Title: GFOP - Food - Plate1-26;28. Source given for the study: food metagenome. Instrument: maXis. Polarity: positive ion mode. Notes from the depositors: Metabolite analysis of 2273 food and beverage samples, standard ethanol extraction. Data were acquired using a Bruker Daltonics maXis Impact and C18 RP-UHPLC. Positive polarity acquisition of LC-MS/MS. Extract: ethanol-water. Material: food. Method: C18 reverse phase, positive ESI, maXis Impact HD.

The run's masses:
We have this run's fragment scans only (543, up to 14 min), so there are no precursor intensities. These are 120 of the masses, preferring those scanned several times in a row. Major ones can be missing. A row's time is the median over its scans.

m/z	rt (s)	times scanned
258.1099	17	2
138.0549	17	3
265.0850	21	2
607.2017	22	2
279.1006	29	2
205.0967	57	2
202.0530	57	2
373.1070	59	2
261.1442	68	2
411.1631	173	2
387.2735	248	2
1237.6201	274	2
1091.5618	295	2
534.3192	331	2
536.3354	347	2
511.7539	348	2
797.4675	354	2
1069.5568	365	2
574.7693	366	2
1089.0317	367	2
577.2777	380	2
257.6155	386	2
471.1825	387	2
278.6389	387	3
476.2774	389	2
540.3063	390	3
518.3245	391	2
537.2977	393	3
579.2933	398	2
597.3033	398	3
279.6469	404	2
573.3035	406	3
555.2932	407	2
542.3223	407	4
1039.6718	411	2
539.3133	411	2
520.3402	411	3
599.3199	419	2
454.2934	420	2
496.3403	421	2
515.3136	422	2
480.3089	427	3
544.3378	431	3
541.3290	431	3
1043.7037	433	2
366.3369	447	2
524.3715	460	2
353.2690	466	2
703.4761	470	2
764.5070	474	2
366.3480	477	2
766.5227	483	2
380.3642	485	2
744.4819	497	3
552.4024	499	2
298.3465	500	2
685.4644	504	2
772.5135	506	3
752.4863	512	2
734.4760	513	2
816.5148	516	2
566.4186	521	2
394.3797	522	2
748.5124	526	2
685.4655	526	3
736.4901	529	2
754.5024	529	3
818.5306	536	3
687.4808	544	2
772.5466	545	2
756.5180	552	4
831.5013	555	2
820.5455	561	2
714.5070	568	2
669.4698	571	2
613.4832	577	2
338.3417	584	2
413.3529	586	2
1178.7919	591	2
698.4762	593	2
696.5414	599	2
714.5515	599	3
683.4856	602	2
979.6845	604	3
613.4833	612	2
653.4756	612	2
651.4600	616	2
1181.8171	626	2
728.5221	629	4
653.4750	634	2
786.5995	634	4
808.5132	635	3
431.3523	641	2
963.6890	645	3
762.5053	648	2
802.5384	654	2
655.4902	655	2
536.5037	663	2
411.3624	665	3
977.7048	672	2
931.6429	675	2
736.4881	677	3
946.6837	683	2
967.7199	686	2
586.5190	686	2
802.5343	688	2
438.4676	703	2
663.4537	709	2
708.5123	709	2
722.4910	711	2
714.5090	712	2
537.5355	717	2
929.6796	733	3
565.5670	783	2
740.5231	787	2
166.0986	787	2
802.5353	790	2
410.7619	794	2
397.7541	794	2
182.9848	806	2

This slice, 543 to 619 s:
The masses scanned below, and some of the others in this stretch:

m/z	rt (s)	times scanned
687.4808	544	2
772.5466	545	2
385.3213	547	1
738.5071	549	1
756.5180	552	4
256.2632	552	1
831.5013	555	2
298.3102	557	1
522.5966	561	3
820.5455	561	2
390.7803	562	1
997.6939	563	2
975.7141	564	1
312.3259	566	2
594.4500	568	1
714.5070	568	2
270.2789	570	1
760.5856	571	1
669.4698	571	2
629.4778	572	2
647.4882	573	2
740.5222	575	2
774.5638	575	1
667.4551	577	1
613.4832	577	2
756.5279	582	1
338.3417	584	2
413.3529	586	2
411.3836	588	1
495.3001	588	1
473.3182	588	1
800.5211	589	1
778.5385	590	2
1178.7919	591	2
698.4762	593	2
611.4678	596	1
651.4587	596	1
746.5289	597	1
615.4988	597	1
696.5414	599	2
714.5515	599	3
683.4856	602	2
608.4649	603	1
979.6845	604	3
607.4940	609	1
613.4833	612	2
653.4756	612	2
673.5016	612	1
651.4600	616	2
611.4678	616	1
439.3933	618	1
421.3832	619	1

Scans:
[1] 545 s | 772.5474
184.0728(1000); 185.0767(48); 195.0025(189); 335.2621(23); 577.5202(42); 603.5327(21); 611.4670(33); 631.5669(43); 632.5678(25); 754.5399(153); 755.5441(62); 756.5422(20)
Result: C42H79NO9P+; most likely C42H78NO9P as [M+H]+. No structure assigned. Class: Glycerophospholipids.
Assigned peaks: m/z 184.0728 C5H15NO4P+; m/z 577.5202 C37H69O4+; m/z 631.5669 C41H75O4+; m/z 754.5399 C42H77NO8P+ loss of H2O

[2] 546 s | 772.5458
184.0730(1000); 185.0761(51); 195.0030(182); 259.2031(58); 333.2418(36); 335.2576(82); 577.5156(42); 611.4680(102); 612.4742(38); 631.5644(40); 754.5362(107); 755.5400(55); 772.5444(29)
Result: C42H79NO9P+; most likely C42H78NO9P as [M+H]+. No structure assigned. Class: Glycerophospholipids.
Assigned peaks: m/z 184.0730 C5H15NO4P+; m/z 335.2576 C21H35O3+; m/z 631.5644 C41H75O4+; m/z 754.5362 C42H77NO8P+ loss of H2O; m/z 772.5444 precursor

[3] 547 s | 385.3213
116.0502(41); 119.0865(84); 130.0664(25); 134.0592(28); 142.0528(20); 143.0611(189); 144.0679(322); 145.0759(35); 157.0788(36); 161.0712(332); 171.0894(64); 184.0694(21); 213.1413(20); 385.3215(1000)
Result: C25H41N2O+; most likely C25H40N2O as [M+H]+. No structure assigned.
Assigned peaks: m/z 116.0502 C8H6N+; m/z 119.0865 C9H11+; m/z 143.0611 C9H7N2+; m/z 144.0679 C9H8N2+•; m/z 145.0759 C9H9N2+; m/z 161.0712 C9H9N2O+; m/z 385.3215 precursor

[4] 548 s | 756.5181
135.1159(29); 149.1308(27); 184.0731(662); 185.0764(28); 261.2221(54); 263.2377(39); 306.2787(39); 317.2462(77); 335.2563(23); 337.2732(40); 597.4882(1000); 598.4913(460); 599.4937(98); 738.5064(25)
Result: Tentatively the lipid PE 36:4;O (C41H74NO9P, [M+H]+).
Assigned peaks: m/z 184.0731 C5H15NO4P+; m/z 261.2221 C18H29O+

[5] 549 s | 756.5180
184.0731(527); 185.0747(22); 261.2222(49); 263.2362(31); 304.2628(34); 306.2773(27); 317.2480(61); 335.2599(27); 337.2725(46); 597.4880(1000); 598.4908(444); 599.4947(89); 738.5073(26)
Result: Tentatively the lipid PE 36:4;O (C41H74NO9P, [M+H]+).
Assigned peaks: m/z 184.0731 C5H15NO4P+; m/z 261.2222 C18H29O+; m/z 317.2480 C21H33O2+; m/z 337.2725 C21H37O3+

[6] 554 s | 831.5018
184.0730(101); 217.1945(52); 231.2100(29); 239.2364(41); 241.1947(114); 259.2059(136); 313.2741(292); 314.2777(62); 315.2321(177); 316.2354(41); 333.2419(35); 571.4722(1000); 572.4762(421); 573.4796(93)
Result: Tentatively the lipid PI 34:4 (C43H75O13P, [M+H]+).
Assigned peaks: m/z 217.1945 C16H25+; m/z 239.2364 C16H31O+; m/z 241.1947 C18H25+; m/z 259.2059 C18H27O+; m/z 313.2741 C19H37O3+; m/z 315.2321 C21H31O2+; m/z 571.4722 C37H63O4+

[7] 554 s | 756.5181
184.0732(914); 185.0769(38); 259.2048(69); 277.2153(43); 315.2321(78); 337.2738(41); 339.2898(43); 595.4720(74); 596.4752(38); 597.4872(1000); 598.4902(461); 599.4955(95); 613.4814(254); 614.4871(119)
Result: Best ion formula, uncertain: C41H75NO9P+.
Assigned peaks: m/z 184.0732 C5H15NO4P+; m/z 259.2048 C18H27O+; m/z 277.2153 C18H29O2+; m/z 315.2321 C21H31O2+; m/z 337.2738 C21H37O3+; m/z 339.2898 C21H39O3+

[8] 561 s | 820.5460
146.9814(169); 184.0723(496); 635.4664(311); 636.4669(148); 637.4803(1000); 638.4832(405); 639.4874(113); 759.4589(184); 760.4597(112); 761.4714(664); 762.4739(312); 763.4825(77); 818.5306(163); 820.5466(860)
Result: Probably PC 36:4;O, C44H80NO9P, as [M+Na]+.
Assigned peaks: m/z 146.9814 C2H5NaO4P+; m/z 761.4714 C41H71NaO9P+ loss of C3H9N; m/z 820.5466 precursor

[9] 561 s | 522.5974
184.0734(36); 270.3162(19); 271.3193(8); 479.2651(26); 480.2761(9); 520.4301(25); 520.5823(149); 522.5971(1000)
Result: The ion is C36H76N+.

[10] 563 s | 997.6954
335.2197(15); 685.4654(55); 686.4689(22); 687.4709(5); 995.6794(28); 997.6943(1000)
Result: Best ion formula, uncertain: C57H98NaO12+.
Assigned peaks: m/z 335.2197 C18H32NaO4+; m/z 997.6943 precursor

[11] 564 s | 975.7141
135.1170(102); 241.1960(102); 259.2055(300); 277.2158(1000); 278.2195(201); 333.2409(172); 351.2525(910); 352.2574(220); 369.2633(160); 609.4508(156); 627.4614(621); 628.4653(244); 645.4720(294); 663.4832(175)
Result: Best ion formula, uncertain: C57H99O12+.
Assigned peaks: m/z 135.1170 C10H15+; m/z 241.1960 C18H25+; m/z 259.2055 C18H27O+; m/z 277.2158 C18H29O2+; m/z 351.2525 C21H35O4+; m/z 369.2633 C21H37O5+; m/z 609.4508 C39H61O5+; m/z 627.4614 C39H63O6+; m/z 645.4720 C39H65O7+; m/z 663.4832 C39H67O8+

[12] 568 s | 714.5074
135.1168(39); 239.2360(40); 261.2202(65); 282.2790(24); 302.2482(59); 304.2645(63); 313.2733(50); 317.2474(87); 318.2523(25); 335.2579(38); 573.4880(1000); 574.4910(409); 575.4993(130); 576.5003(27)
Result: Lipid: PE 34:3 (C39H72NO8P, [M+H]+).
Assigned peaks: m/z 302.2482 C20H32NO+; m/z 304.2645 C20H34NO+; m/z 313.2733 C19H37O3+; m/z 317.2474 C21H33O2+; m/z 573.4880 C37H65O4+

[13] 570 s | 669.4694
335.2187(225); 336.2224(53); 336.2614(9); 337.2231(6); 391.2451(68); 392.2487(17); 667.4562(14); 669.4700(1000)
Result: Best ion formula, uncertain: C39H66NaO7+.
Assigned peaks: m/z 335.2187 C18H32NaO4+; m/z 391.2451 C21H36NaO5+; m/z 669.4700 precursor

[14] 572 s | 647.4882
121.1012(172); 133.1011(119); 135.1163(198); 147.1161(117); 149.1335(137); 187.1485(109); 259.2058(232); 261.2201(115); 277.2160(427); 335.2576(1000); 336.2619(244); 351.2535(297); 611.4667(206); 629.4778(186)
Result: Best ion formula, uncertain: C39H67O7+.
Assigned peaks: m/z 121.1012 C9H13+; m/z 133.1011 C10H13+; m/z 135.1163 C10H15+; m/z 147.1161 C11H15+; m/z 149.1335 C11H17+; m/z 187.1485 C14H19+; m/z 259.2058 C18H27O+; m/z 277.2160 C18H29O2+; m/z 335.2576 C21H35O3+; m/z 351.2535 C21H35O4+; m/z 611.4667 C39H63O5+ loss of 2 H2O; m/z 629.4778 C39H65O6+ loss of H2O

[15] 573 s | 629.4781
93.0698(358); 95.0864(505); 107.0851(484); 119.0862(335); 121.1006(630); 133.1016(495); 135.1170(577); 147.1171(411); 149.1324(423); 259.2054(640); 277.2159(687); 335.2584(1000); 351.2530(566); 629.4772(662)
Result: The ion is C39H65O6+.
Assigned peaks: m/z 93.0698 C7H9+; m/z 95.0864 C7H11+; m/z 107.0851 C8H11+; m/z 119.0862 C9H11+; m/z 121.1006 C9H13+; m/z 133.1016 C10H13+; m/z 135.1170 C10H15+; m/z 147.1171 C11H15+; m/z 149.1324 C11H17+; m/z 259.2054 C18H27O+; m/z 277.2159 C18H29O2+; m/z 335.2584 C21H35O3+; m/z 351.2530 C21H35O4+; m/z 629.4772 precursor

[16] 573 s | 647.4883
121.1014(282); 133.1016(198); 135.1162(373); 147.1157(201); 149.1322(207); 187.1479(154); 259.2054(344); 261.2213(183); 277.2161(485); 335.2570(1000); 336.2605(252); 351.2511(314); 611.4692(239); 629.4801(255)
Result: Best ion formula, uncertain: C39H67O7+.
Assigned peaks: m/z 121.1014 C9H13+; m/z 133.1016 C10H13+; m/z 135.1162 C10H15+; m/z 149.1322 C11H17+; m/z 187.1479 C14H19+; m/z 259.2054 C18H27O+; m/z 261.2213 C18H29O+; m/z 277.2161 C18H29O2+; m/z 335.2570 C21H35O3+; m/z 611.4692 C39H63O5+ loss of 2 H2O; m/z 629.4801 C39H65O6+ loss of H2O

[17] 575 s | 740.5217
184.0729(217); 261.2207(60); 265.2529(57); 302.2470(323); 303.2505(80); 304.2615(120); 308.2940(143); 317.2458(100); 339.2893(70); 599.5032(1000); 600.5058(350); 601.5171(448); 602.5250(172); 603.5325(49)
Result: The ion is C41H75NO8P+. Class: Glycerophospholipids.
Assigned peaks: m/z 184.0729 C5H15NO4P+; m/z 261.2207 C18H29O+; m/z 265.2529 C18H33O+; m/z 302.2470 C20H32NO+; m/z 308.2940 C20H38NO+; m/z 339.2893 C21H39O3+; m/z 599.5032 C39H67O4+; m/z 601.5171 C39H69O4+; m/z 602.5250 C39H70O4+•

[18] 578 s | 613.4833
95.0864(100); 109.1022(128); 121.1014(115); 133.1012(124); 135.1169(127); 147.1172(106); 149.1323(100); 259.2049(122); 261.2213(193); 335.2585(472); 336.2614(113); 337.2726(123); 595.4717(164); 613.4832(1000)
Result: C39H65O5+; most likely C39H64O5 as [M+H]+. No structure assigned. Class: Glycerolipids.
Assigned peaks: m/z 95.0864 C7H11+; m/z 109.1022 C8H13+; m/z 121.1014 C9H13+; m/z 133.1012 C10H13+; m/z 135.1169 C10H15+; m/z 147.1172 C11H15+; m/z 149.1323 C11H17+; m/z 259.2049 C18H27O+; m/z 261.2213 C18H29O+; m/z 335.2585 C21H35O3+; m/z 337.2726 C21H37O3+; m/z 595.4717 C39H63O4+ loss of H2O; m/z 613.4832 precursor

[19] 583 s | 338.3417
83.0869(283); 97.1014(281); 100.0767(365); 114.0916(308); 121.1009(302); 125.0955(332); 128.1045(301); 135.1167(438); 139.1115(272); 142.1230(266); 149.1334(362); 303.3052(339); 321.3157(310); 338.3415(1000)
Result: C22H44NO+; most likely C22H43NO as [M+H]+. No structure assigned.
Assigned peaks: m/z 97.1014 C7H13+; m/z 100.0767 C5H10NO+; m/z 114.0916 C6H12NO+; m/z 121.1009 C9H13+; m/z 125.0955 C8H13O+; m/z 135.1167 C10H15+; m/z 139.1115 C9H15O+; m/z 142.1230 C8H16NO+; m/z 149.1334 C11H17+; m/z 303.3052 C22H39+ loss of H2O + NH3; m/z 321.3157 C22H41O+ loss of NH3; m/z 338.3415 precursor

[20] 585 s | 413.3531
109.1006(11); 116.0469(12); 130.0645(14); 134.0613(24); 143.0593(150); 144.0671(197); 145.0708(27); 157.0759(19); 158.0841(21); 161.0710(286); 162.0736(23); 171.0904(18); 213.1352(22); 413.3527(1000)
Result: Best ion formula, uncertain: C27H45N2O+. This scan alone may not settle the call.

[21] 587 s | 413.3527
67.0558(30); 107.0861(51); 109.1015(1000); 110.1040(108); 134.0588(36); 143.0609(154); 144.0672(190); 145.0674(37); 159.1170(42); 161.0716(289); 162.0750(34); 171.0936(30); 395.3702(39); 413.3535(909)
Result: Best ion formula, uncertain: C27H45N2O+.
Candidates, with the chance of each: 0.09 CC1=C2CC3C(CCC4CC(N)CCC43C)C2CCC12OC1CC(C)CNC1C2C as [M+H]+; 0.05 CC12CCC(O)CC1=CCC1C2CCC2(C)C1CCC2C1(C)CCCC(C)(C)[N+]1=[N-] as [M+H]+; 0.04 CC1CCC2(NC1)OC1CC3C4CC=C5CC(N)CCC5(C)C4CCC3(C)C1C2C as [M+H]+; 0.03 Solanocapsine, CC1CNC2C(C)C3C(CC4C5CCC6CC(N)CCC6(C)C5CCC43C)OC2(O)C1 as [M+H-H2O]+; 0.79 other
Assigned peaks: m/z 107.0861 C8H11+; m/z 109.1015 C8H13+; m/z 143.0609 C9H7N2+; m/z 159.1170 C12H15+; m/z 161.0716 C9H9N2O+; m/z 413.3535 precursor

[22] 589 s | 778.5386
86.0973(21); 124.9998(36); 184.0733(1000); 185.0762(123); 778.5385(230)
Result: Fragments are those of a phosphatidylcholine. Mass fits PC 36:6, C44H76NO8P, as [M+H]+.
Assigned peaks: m/z 184.0733 C5H15NO4P+; m/z 778.5385 precursor

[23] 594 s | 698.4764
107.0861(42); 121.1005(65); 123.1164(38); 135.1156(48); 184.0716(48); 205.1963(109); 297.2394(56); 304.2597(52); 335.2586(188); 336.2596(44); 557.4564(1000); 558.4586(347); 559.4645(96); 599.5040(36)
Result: PE 33:4, C38H68NO8P, [M+H]+; phosphatidylethanolamine by its class-specific fragments.
Assigned peaks: m/z 107.0861 C8H11+; m/z 121.1005 C9H13+; m/z 205.1963 C15H25+; m/z 335.2586 C21H35O3+; m/z 557.4564 C36H61O4+

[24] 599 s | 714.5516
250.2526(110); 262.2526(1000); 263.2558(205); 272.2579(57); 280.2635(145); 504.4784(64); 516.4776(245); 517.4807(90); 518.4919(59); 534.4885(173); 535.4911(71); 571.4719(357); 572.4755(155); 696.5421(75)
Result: Tentatively the lipid HexCer 34:2;O3 (C40H75NO9, [M+H]+).
Assigned peaks: m/z 250.2526 C17H32N+; m/z 262.2526 C18H32N+; m/z 272.2579 C16H34NO2+; m/z 280.2635 C18H34NO+; m/z 504.4784 C33H62NO2+; m/z 516.4776 C34H62NO2+; m/z 518.4919 C34H64NO2+; m/z 534.4885 C34H64NO3+; m/z 571.4719 C37H63O4+; m/z 696.5421 C40H74NO8+ loss of H2O

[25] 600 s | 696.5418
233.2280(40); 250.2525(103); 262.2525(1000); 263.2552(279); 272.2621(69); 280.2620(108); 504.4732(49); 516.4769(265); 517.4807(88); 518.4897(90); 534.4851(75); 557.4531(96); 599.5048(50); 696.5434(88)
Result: Comes out with scan 24, and the two masses fit one molecule, C40H75NO9, as [M+H]+ there and [M+H-H2O]+ here. Going by this scan only: Tentatively the lipid HexCer 34:3;O2 (C40H73NO8, [M+H]+). This scan alone may not settle the call.
Assigned peaks: m/z 233.2280 C17H29+; m/z 250.2525 C17H32N+; m/z 262.2525 C18H32N+; m/z 516.4769 C34H62NO2+; m/z 599.5048 C39H67O4+; m/z 696.5434 precursor

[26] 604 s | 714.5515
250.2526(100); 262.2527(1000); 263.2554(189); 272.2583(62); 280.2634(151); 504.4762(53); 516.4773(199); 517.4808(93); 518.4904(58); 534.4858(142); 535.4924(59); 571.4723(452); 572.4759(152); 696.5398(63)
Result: Tentatively the lipid HexCer 34:2;O3 (C40H75NO9, [M+H]+).
Assigned peaks: m/z 250.2526 C17H32N+; m/z 262.2527 C18H32N+; m/z 272.2583 C16H34NO2+; m/z 280.2634 C18H34NO+; m/z 504.4762 C33H62NO2+; m/z 516.4773 C34H62NO2+; m/z 571.4723 C37H63O4+; m/z 696.5398 C40H74NO8+ loss of H2O

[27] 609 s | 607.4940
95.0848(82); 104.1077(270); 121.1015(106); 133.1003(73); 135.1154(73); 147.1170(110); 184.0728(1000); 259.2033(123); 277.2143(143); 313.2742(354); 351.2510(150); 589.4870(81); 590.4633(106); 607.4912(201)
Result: Small ions: 147.1170 C11H15+, 121.1015 C9H13+, 104.1077 C5H14NO+. No formula scored well. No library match.

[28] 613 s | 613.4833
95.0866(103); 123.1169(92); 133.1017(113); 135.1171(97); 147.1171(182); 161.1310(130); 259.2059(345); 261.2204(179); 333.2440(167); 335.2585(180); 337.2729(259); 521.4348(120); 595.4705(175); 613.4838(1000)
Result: C39H65O5+; most likely C39H64O5 as [M+H]+. No structure assigned. Class: Glycerolipids.
Assigned peaks: m/z 95.0866 C7H11+; m/z 123.1169 C9H15+; m/z 133.1017 C10H13+; m/z 135.1171 C10H15+; m/z 147.1171 C11H15+; m/z 259.2059 C18H27O+; m/z 261.2204 C18H29O+; m/z 333.2440 C21H33O3+; m/z 335.2585 C21H35O3+; m/z 337.2729 C21H37O3+; m/z 521.4348 C36H57O2+ loss of C3H8O3; m/z 595.4705 C39H63O4+ loss of H2O; m/z 613.4838 precursor

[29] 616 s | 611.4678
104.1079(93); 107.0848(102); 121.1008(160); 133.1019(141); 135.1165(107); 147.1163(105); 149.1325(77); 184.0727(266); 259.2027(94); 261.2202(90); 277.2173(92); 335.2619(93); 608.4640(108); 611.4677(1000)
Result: Small ions: 149.1325 C11H17+, 147.1163 C11H15+, 135.1165 C10H15+, 133.1019 C10H13+, 121.1008 C9H13+, 104.1079 C5H14NO+. No formula scored well. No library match.

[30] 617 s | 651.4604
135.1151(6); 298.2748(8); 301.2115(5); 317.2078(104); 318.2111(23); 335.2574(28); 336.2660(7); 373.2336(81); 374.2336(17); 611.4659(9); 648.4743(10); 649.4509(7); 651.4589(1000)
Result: C39H64NaO6+; most likely C39H64O6 as [M+Na]+. No structure assigned.
Assigned peaks: m/z 317.2078 C18H30NaO3+; m/z 651.4589 precursor

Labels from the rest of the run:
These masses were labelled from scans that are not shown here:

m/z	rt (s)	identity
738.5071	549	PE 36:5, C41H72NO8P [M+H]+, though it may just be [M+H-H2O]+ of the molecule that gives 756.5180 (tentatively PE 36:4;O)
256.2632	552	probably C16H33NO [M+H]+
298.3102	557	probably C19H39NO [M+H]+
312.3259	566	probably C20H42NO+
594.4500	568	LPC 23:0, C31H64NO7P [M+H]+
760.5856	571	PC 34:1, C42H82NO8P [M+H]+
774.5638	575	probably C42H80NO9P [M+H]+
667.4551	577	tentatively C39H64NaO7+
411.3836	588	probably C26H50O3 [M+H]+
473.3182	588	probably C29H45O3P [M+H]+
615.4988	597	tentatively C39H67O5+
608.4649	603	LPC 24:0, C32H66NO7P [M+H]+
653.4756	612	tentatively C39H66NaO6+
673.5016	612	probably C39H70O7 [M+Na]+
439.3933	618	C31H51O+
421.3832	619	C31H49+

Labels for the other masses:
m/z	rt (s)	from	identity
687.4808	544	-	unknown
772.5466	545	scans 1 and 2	probably C42H78NO9P [M+H]+
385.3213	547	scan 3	probably C25H40N2O [M+H]+
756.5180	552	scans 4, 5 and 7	tentatively PE 36:4;O, C41H74NO9P [M+H]+
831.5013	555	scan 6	tentatively PI 34:4, C43H75O13P [M+H]+
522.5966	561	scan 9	probably C36H76N+
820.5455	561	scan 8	likely PC 36:4;O, C44H80NO9P [M+Na]+
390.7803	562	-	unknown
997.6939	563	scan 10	tentatively C57H98NaO12+
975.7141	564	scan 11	tentatively C57H99O12+
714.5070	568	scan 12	PE 34:3, C39H72NO8P [M+H]+
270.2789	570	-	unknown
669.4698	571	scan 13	tentatively C39H66NaO7+
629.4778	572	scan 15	C39H65O6+
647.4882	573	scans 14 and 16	tentatively C39H67O7+
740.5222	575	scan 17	C41H75NO8P+
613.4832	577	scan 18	probably C39H64O5 [M+H]+
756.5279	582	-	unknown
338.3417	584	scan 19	probably C22H43NO [M+H]+
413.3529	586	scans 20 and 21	tentatively C27H45N2O+
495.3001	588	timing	probably [M+Na]+ of the molecule that gives 473.3182 (C29H45O3P)
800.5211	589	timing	probably [M+Na]+ of the molecule that gives 778.5385 (PC 36:6)
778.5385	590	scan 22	PC 36:6, C44H76NO8P [M+H]+
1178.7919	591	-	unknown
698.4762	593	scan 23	PE 33:4, C38H68NO8P [M+H]+
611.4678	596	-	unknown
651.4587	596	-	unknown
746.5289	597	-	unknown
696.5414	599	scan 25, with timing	tentatively HexCer 34:3;O2, C40H73NO8 [M+H]+, though it may just be [M+H-H2O]+ of the molecule that gives 714.5515 (tentatively HexCer 34:2;O3)
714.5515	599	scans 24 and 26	tentatively HexCer 34:2;O3, C40H75NO9 [M+H]+
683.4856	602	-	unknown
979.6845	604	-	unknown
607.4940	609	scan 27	unknown
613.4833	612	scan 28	probably C39H64O5 [M+H]+
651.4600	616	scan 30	probably C39H64O6 [M+Na]+
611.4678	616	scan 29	unknown

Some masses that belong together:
- At 588 s, 2 masses probably come from one molecule, C29H45O3P: 473.3182 [M+H]+ and 495.3001 [M+Na]+.
- At 590 s, 2 masses probably come from one molecule, PC 36:6 (C44H76NO8P): 778.5385 [M+H]+ and 800.5211 [M+Na]+.